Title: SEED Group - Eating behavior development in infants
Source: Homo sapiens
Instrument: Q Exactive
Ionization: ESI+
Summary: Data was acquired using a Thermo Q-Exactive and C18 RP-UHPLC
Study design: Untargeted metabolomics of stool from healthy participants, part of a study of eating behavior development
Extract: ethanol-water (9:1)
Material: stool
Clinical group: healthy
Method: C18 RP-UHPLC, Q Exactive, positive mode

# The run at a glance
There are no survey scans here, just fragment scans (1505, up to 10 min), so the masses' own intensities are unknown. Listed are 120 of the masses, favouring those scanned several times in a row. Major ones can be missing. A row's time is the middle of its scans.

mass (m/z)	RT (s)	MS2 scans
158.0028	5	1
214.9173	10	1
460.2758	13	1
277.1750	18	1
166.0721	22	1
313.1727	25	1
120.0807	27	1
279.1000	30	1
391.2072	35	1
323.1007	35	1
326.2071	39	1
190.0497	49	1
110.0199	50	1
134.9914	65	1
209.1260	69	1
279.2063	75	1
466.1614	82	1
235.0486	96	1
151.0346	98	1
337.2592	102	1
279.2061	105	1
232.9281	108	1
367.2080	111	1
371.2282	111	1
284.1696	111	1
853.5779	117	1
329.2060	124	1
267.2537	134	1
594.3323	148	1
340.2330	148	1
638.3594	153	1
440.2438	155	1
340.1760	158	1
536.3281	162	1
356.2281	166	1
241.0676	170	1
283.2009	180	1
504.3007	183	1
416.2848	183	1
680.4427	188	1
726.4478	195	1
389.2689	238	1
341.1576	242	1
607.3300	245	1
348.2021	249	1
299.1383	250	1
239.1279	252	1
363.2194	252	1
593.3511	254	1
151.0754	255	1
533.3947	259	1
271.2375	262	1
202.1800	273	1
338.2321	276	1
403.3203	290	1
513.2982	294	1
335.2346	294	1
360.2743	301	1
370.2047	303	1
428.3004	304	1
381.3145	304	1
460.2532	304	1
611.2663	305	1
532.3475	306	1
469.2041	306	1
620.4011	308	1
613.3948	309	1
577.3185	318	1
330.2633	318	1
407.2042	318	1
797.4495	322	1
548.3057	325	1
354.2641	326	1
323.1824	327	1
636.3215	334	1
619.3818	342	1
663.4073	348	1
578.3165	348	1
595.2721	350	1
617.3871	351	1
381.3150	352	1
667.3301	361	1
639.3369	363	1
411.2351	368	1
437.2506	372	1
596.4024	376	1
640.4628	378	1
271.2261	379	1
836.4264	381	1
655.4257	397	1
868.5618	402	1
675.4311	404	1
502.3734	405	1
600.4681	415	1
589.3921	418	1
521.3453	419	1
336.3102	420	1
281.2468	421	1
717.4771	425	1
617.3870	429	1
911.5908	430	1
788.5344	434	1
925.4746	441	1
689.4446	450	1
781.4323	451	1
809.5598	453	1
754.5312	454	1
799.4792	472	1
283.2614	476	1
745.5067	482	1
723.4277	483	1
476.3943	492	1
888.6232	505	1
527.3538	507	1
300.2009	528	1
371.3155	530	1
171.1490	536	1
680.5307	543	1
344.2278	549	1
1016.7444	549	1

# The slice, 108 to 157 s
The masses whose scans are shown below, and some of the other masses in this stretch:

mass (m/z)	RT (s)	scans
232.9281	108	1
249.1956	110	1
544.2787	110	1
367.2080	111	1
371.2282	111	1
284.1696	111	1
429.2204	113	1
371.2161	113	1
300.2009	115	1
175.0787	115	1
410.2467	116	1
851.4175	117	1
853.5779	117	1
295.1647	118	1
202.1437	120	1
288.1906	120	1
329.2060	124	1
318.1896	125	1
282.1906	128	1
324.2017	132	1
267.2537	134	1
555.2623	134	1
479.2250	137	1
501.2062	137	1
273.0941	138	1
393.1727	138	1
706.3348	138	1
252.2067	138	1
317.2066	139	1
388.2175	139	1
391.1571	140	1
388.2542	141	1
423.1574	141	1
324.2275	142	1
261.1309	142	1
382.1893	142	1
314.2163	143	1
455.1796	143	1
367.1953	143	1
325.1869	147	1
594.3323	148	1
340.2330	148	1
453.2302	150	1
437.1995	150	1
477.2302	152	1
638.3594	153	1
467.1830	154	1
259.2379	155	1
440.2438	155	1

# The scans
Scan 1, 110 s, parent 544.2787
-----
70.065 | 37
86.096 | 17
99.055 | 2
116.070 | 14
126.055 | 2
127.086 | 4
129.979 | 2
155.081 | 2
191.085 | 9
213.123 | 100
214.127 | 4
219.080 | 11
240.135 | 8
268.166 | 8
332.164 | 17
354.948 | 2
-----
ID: C24H42N5O7S+; most likely C24H41N5O7S as [M+H]+. No structure assigned.
Fragment ions:
- 70.065 = C4H8N+
- 86.096 = C5H12N+
- 116.070 = C5H10NO2+
- 213.123 = C10H17N2O3+
- 240.135 = C11H18N3O3+
- 268.166 = C13H22N3O3+

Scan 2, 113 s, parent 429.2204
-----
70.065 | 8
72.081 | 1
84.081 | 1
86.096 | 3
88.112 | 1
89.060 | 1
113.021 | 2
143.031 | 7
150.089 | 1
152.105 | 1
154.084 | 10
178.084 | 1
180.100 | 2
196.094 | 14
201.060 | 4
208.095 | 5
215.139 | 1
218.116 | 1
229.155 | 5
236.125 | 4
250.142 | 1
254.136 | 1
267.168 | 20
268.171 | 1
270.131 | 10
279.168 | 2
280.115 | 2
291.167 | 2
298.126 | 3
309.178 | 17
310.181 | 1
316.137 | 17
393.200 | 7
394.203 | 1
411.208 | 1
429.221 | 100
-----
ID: C18H34N2NaO8+; most likely C18H34N2O8 as [M+Na]+. No structure assigned.
Fragment ions:
- 70.065 = C4H8N+
- 72.081 = C4H10N+
- 84.081 = C5H10N+
- 86.096 = C5H12N+
- 88.112 = C5H14N+
- 89.060 = C4H9O2+
- 113.021 = C3H6NaO3+
- 143.031 = C4H8NaO4+
- 150.089 = C7H13NNaO+
- 152.105 = C7H15NNaO+
- 154.084 = C6H13NNaO2+
- 178.084 = C8H13NNaO2+
- 180.100 = C8H15NNaO2+
- 196.094 = C8H15NNaO3+
- 201.060 = C5H13O8+
- 208.095 = C9H15NNaO3+
- 215.139 = C10H19N2O3+
- 218.116 = C11H17NNaO2+
- 229.155 = C11H21N2O3+
- 236.125 = C11H19NNaO3+ (loss of C7H15NO5)
- 250.142 = C12H21NNaO3+ (loss of C6H13NO5)
- 254.136 = C11H21NNaO4+ (loss of C7H13NO4)
- 267.168 = C12H24N2NaO3+ (loss of C6H10O5)
- 270.131 = C11H21NNaO5+ (loss of C7H13NO3)
- 279.168 = C13H24N2NaO3+ (loss of C5H10O5)
- 280.115 = C12H19NNaO5+ (loss of C6H15NO3)
- 291.167 = C14H24N2NaO3+ (loss of C4H10O5)
- 298.126 = C12H21NNaO6+ (loss of C6H13NO2)
- 309.178 = C14H26N2NaO4+ (loss of C4H8O4)
- 316.137 = C12H23NNaO7+ (loss of C6H11NO)
- 411.208 = C18H32N2NaO7+ (loss of H2O)
- 429.221 = C18H34N2NaO8+ (precursor)

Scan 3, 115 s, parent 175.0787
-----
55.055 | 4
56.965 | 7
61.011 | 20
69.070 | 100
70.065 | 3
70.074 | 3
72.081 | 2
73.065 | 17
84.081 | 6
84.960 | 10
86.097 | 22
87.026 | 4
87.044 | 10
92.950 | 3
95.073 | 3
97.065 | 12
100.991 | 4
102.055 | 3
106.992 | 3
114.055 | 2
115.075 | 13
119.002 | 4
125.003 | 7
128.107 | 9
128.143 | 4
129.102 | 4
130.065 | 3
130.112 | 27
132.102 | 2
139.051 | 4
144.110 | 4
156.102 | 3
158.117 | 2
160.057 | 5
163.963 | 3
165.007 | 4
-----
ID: Low-mass fragments fit 115.075 C6H11O2+, 97.065 C6H9O+, 87.044 C4H7O2+, 73.065 C4H9O+, 69.070 C5H9+.

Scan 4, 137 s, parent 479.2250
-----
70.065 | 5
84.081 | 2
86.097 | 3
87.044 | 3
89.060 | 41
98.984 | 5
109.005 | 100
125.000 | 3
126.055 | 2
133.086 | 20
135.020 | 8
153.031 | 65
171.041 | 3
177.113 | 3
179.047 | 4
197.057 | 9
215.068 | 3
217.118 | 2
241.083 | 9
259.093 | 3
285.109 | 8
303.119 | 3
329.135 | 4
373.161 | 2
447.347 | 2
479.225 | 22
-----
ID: C18H40O12P+; most likely C18H39O12P as [M+H]+. No structure assigned.
Structure candidates for C18H39O12P [M+H]+, most likely first:
- O=P(O)(O)CCOCCOCCOCCOCCOCCOCCOCCOCCO (in silico) (0.16)
- tris[2-[2-(2-hydroxyethoxy)ethoxy]ethyl] phosphite, OCCOCCOCCOP(OCCOCCOCCO)OCCOCCOCCO (0.10)
- none of these (0.74)
Fragment ions:
- 89.060 = C4H9O2+
- 98.984 = H4O4P+
- 109.005 = C2H6O3P+
- 135.020 = C4H8O3P+
- 153.031 = C4H10O4P+
- 197.057 = C6H14O5P+
- 241.083 = C8H18O6P+
- 285.109 = C10H22O7P+ (loss of C8H18O5)
- 479.225 = C18H40O12P+ (precursor)

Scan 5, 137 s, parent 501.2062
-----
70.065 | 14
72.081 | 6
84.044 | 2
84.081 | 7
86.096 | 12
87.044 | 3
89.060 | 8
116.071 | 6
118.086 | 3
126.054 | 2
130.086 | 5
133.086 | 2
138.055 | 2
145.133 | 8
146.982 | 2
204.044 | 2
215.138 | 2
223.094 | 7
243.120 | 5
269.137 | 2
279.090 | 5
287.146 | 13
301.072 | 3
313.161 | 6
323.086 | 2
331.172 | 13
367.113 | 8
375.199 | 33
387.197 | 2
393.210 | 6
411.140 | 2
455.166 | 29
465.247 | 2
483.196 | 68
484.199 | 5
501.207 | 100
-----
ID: Elutes with scan 4, and together they fit one molecule, C18H39O12P, as [M+H]+ there and [M+Na]+ here. Without that clue: Precursor loses H2O to 483.196, C2H6O to 455.166. Low-mass fragments fit 130.086 C6H12NO2+, 116.071 C5H10NO2+, 89.060 C4H9O2+, 86.096 C5H12N+, 84.081 C5H10N+, 72.081 C4H10N+, 70.065 C4H8N+. Commonly read as 86.096 (leucine or isoleucine immonium), 70.065 (proline immonium), though other structures fit.

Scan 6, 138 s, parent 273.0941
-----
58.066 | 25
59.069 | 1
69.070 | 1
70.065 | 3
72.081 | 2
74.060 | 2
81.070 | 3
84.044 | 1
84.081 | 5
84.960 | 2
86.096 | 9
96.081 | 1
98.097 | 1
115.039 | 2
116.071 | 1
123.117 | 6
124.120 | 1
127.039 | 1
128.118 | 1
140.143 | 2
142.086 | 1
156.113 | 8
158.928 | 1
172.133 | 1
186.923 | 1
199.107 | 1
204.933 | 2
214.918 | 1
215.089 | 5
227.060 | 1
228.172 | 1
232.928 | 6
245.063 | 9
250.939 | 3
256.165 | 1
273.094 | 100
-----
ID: Precursor loses C2H4 to 245.063. Low-mass fragments fit 115.039 C5H7O3+, 86.096 C5H12N+, 84.081 C5H10N+, 81.070 C6H9+, 72.081 C4H10N+, 70.065 C4H8N+, 58.066 C3H8N+. Commonly read as 86.096 (leucine or isoleucine immonium), 84.081 (lysine or pipecolate immonium), though other structures fit.

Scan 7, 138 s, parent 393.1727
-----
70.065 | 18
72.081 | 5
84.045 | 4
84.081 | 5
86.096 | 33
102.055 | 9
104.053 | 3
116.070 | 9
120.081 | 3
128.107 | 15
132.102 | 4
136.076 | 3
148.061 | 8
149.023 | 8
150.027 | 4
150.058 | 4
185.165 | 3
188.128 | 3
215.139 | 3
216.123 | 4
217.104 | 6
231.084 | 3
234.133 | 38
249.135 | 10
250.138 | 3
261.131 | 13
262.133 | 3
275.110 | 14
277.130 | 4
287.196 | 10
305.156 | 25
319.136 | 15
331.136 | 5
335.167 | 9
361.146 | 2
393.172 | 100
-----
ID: Precursor loses C5H8O4 to 261.131. Low-mass fragments fit 136.076 C8H10NO+, 132.102 C6H14NO2+, 120.081 C8H10N+, 116.070 C5H10NO2+, 102.055 C4H8NO2+, 86.096 C5H12N+, 84.081 C5H10N+, 84.045 C4H6NO+, 72.081 C4H10N+, 70.065 C4H8N+. Commonly read as 86.096 (leucine or isoleucine immonium), 70.065 (proline immonium), though other structures fit.

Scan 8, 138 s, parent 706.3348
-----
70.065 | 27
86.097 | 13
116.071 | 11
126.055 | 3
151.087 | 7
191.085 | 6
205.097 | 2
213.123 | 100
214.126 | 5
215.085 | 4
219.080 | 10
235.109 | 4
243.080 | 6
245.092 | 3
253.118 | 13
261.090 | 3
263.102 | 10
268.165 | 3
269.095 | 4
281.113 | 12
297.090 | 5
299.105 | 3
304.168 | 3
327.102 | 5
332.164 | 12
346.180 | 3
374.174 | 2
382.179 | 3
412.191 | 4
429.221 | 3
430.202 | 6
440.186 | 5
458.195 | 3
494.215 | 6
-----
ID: Low-mass fragments fit 151.087 C8H11N2O+, 116.071 C5H10NO2+, 86.097 C5H12N+, 70.065 C4H8N+. Commonly read as 70.065 (proline immonium), though other structures fit.

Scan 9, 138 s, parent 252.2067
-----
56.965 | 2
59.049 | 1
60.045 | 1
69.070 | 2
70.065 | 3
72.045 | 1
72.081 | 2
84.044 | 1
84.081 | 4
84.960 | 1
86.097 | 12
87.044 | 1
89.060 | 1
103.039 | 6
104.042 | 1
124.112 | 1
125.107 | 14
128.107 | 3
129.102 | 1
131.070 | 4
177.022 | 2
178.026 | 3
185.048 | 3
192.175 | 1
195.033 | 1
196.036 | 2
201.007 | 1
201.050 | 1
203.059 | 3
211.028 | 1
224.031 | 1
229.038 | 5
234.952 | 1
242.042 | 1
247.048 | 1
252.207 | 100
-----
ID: Tentative composition C14H26N3O+.
Fragment ions:
- 59.049 = C3H7O+ (loss of C11H19N3)
- 60.045 = C2H6NO+ (loss of C12H20N2)
- 69.070 = C5H9+ (loss of C9H17N3O)
- 70.065 = C4H8N+ (loss of C10H18N2O)
- 72.045 = C3H6NO+ (loss of C11H20N2)
- 72.081 = C4H10N+ (loss of C10H16N2O)
- 84.044 = C4H6NO+ (loss of C10H20N2)
- 84.081 = C5H10N+ (loss of C9H16N2O)
- 86.097 = C5H12N+ (loss of C9H14N2O)
- 124.112 = C8H14N+ (loss of C6H12N2O)
- 125.107 = C7H13N2+ (loss of C7H13NO)
- 128.107 = C7H14NO+ (loss of C7H12N2)
- 129.102 = C6H13N2O+ (loss of C8H13N)
- 192.175 = C13H22N+ (loss of CH4N2O)
- 252.207 = C14H26N3O+ (precursor)

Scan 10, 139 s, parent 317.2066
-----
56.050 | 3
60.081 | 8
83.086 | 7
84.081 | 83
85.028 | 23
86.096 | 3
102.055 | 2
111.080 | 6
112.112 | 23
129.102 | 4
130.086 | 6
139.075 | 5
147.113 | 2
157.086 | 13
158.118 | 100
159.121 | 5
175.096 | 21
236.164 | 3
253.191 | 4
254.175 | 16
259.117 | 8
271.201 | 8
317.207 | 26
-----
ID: C15H29N2O5+; most likely C15H28N2O5 as [M+H]+. No structure assigned. Likely class: Carboxylic acids and derivatives. This scan alone may not settle the call.
Fragment ions:
- 60.081 = C3H10N+
- 83.086 = C6H11+
- 84.081 = C5H10N+
- 85.028 = C4H5O2+
- 111.080 = C7H11O+
- 112.112 = C7H14N+
- 130.086 = C6H12NO2+ (loss of C9H17NO3)
- 139.075 = C8H11O2+ (loss of C7H18N2O3)
- 157.086 = C8H13O3+ (loss of C7H16N2O2)
- 158.118 = C8H16NO2+ (loss of C7H13NO3)
- 175.096 = C8H15O4+ (loss of C7H14N2O)
- 254.175 = C14H24NO3+ (loss of CH5NO2)
- 271.201 = C14H27N2O3+ (loss of CH2O2)
- 317.207 = C15H29N2O5+ (precursor)

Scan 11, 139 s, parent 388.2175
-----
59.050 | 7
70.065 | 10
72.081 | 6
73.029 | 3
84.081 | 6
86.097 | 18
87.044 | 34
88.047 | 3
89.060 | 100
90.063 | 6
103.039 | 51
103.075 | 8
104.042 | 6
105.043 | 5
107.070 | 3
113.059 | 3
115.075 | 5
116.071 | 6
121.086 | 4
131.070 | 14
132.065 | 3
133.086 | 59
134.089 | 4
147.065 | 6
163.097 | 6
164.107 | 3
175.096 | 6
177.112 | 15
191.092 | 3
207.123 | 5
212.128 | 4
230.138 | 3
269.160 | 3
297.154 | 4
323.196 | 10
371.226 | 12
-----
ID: Tentative composition C15H34NO10+.
Structure candidates for C15H30O10 [M+NH4]+, most likely first:
- O=C(O)OCCOCCOCCOCCOCCOCCOCCO (0.11)
- none of these (0.89)
Fragment ions:
- 59.050 = C3H7O+
- 87.044 = C4H7O2+
- 89.060 = C4H9O2+
- 103.039 = C4H7O3+
- 103.075 = C5H11O2+
- 115.075 = C6H11O2+
- 121.086 = C5H13O3+
- 131.070 = C6H11O3+
- 147.065 = C6H11O4+
- 163.097 = C7H15O4+
- 175.096 = C8H15O4+
- 177.112 = C8H17O4+
- 207.123 = C9H19O5+ (loss of C6H15NO5)

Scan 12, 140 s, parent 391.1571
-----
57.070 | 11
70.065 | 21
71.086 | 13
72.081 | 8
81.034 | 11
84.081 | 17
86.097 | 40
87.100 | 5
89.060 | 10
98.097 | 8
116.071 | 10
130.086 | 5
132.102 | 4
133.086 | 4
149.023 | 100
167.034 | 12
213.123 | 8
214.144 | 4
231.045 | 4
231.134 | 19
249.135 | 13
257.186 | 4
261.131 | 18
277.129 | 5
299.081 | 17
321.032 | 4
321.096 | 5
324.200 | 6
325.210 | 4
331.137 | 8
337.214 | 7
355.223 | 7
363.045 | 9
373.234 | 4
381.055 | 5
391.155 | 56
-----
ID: Low-mass fragments fit 116.071 C5H10NO2+, 98.097 C6H12N+, 89.060 C4H9O2+, 86.097 C5H12N+, 84.081 C5H10N+, 81.034 C5H5O+, 72.081 C4H10N+, 71.086 C5H11+, 70.065 C4H8N+, 57.070 C4H9+. Commonly read as 86.097 (leucine or isoleucine immonium), 84.081 (lysine or pipecolate immonium), 70.065 (proline immonium), though other structures fit.

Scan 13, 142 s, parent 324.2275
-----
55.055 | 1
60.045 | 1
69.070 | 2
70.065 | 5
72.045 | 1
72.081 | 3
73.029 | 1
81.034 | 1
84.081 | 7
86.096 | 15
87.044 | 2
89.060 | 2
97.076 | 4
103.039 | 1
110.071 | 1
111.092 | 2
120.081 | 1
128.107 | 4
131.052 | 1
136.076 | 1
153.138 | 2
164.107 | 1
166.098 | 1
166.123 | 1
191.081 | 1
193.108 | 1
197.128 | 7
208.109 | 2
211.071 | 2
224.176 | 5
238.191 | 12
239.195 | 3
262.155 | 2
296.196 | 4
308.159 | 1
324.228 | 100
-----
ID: The ion is C17H30N3O3+. This ion alone may not settle the call.
Fragment ions:
- 55.055 = C4H7+
- 60.045 = C2H6NO+
- 69.070 = C5H9+
- 70.065 = C4H8N+
- 72.045 = C3H6NO+
- 72.081 = C4H10N+
- 73.029 = C3H5O2+
- 81.034 = C5H5O+
- 84.081 = C5H10N+
- 86.096 = C5H12N+
- 87.044 = C4H7O2+
- 97.076 = C5H9N2+
- 103.039 = C4H7O3+
- 110.071 = C5H8N3+
- 111.092 = C6H11N2+
- 120.081 = C8H10N+
- 128.107 = C7H14NO+ (loss of C10H16N2O2)
- 136.076 = C8H10NO+ (loss of C9H20N2O2)
- 153.138 = C9H17N2+ (loss of C8H13NO3)
- 164.107 = C10H14NO+ (loss of C7H16N2O2)
- 166.098 = C8H12N3O+ (loss of C9H18O2)
- 166.123 = C10H16NO+ (loss of C7H14N2O2)
- 197.128 = C10H17N2O2+ (loss of C7H13NO)
- 224.176 = C12H22N3O+ (loss of C5H8O2)
- 238.191 = C13H24N3O+ (loss of C4H6O2)
- 262.155 = C14H20N3O2+
- 296.196 = C15H26N3O3+ (loss of C2H4)
- 324.228 = C17H30N3O3+ (precursor)

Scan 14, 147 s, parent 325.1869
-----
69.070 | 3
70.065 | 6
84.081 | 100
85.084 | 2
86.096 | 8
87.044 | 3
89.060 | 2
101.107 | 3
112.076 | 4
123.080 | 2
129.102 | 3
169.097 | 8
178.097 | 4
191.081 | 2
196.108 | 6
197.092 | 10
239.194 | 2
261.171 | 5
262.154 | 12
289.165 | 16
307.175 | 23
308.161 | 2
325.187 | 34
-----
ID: C15H25N4O4+; most likely C15H24N4O4 as [M+H]+. No structure assigned.
Structure candidates for C15H24N4O4 [M+H]+, most likely first:
- CC(C)Cc1cc(C(=O)NC(CCCCN)C(=O)O)nc(=O)[nH]1 (in silico) (0.11)
- none of these (0.89)
Fragment ions:
- 70.065 = C4H8N+
- 84.081 = C5H10N+
- 86.096 = C5H12N+
- 112.076 = C6H10NO+
- 169.097 = C8H13N2O2+ (loss of C7H12N2O2)
- 196.108 = C9H14N3O2+ (loss of C6H11NO2)
- 197.092 = C9H13N2O3+ (loss of C6H12N2O)
- 261.171 = C14H21N4O+ (loss of CH2O2 + H2O)
- 262.154 = C14H20N3O2+ (loss of CH5NO2)
- 289.165 = C15H21N4O2+ (loss of 2 H2O)
- 307.175 = C15H23N4O3+ (loss of H2O)
- 325.187 = C15H25N4O4+ (precursor)

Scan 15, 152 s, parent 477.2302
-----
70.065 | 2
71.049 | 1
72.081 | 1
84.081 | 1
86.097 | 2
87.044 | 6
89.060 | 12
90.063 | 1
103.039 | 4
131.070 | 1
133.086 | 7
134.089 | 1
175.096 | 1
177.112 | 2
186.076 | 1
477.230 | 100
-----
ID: The ion is C21H34N4NaO7+. This ion alone may not settle the call.
Fragment ions:
- 70.065 = C4H8N+
- 71.049 = C4H7O+
- 72.081 = C4H10N+
- 84.081 = C5H10N+
- 86.097 = C5H12N+
- 87.044 = C4H7O2+
- 89.060 = C4H9O2+
- 103.039 = C4H7O3+
- 131.070 = C6H11O3+
- 175.096 = C8H15O4+
- 177.112 = C8H17O4+
- 186.076 = C8H12NO4+
- 477.230 = C21H34N4NaO7+ (precursor)

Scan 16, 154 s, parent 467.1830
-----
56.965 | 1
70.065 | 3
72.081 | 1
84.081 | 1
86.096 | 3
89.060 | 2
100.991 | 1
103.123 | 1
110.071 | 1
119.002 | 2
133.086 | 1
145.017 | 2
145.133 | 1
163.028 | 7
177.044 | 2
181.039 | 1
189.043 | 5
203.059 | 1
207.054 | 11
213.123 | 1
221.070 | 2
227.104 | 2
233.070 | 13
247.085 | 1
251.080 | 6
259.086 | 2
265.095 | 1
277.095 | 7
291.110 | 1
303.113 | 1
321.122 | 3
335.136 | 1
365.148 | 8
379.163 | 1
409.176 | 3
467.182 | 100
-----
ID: Low-mass fragments fit 110.071 C5H8N3+, 103.123 C5H15N2+, 89.060 C4H9O2+, 86.096 C5H12N+, 84.081 C5H10N+, 72.081 C4H10N+, 70.065 C4H8N+. Commonly read as 89.060 (polyethylene glycol unit), 86.096 (leucine or isoleucine immonium), 70.065 (proline immonium), though other structures fit.

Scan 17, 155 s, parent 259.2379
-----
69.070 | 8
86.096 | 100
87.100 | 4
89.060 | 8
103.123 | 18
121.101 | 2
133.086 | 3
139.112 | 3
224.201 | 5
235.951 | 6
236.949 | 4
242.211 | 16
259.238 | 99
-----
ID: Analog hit: C7:0 Cadaverine | CCCCCCC(=O)NCCCCCN | [M+H]+ | delta +44.0262 | +C2H4O. Ion C14H31N2O2+, neutral C14H30N2O2. The scaffold is a hypothesis.
Fragment ions:
- 69.070 = C5H9+ (loss of C9H22N2O2)
- 86.096 = C5H12N+ (loss of C9H19NO2)
- 103.123 = C5H15N2+ (loss of C9H16O2)
- 139.112 = C9H15O+
- 242.211 = C14H28NO2+ (loss of NH3)
- 259.238 = C14H31N2O2+ (precursor)

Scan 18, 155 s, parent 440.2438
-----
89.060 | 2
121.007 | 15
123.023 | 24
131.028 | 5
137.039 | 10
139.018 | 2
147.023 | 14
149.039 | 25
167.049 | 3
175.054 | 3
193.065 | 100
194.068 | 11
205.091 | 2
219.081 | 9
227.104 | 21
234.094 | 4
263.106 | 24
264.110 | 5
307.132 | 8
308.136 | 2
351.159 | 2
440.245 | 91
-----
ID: Tentative composition C17H39NNaO10+. This ion alone may not settle the call.

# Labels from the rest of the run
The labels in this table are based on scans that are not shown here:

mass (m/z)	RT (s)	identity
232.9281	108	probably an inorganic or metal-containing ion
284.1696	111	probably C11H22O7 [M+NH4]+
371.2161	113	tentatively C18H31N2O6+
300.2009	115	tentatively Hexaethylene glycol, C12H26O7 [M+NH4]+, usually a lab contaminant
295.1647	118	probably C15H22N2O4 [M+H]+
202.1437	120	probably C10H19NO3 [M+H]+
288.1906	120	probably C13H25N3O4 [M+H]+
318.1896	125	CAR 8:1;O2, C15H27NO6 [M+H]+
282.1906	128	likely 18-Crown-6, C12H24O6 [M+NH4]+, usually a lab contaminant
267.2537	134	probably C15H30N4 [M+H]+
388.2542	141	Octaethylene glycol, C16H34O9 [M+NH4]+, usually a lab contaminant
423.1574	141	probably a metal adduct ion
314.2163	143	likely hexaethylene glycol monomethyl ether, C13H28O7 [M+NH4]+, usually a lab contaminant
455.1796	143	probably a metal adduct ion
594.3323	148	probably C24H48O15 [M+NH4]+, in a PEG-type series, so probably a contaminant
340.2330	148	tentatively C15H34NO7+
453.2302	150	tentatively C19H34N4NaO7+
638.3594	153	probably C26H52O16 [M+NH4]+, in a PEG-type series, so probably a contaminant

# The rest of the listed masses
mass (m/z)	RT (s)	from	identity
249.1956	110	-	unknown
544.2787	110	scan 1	probably C24H41N5O7S [M+H]+
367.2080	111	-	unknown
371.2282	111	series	likely a PEG-type polymer or detergent, one of a series 44.026 Da apart in neutral mass
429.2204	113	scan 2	probably C18H34N2O8 [M+Na]+
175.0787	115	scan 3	unknown
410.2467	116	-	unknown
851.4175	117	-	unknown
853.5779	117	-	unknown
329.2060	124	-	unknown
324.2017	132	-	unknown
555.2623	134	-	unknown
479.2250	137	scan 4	probably C18H39O12P [M+H]+
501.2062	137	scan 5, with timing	probably [M+Na]+ of the molecule that gives 479.2250 (C18H39O12P)
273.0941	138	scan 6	unknown
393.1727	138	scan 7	unknown
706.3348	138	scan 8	unknown
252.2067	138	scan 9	tentatively C14H26N3O+
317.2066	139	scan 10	probably C15H28N2O5 [M+H]+
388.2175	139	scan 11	tentatively C15H34NO10+
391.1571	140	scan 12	unknown
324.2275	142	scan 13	probably C17H30N3O3+
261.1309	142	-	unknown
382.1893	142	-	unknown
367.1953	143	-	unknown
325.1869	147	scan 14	probably C15H24N4O4 [M+H]+
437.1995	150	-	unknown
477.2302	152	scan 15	probably C21H34N4NaO7+
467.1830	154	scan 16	unknown
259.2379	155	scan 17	probably C14H30N2O2 [M+H]+
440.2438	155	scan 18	tentatively C17H39NNaO10+

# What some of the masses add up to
- At 137 s, 2 masses probably come from one molecule, C18H39O12P: 479.2250 [M+H]+ and 501.2062 [M+Na]+.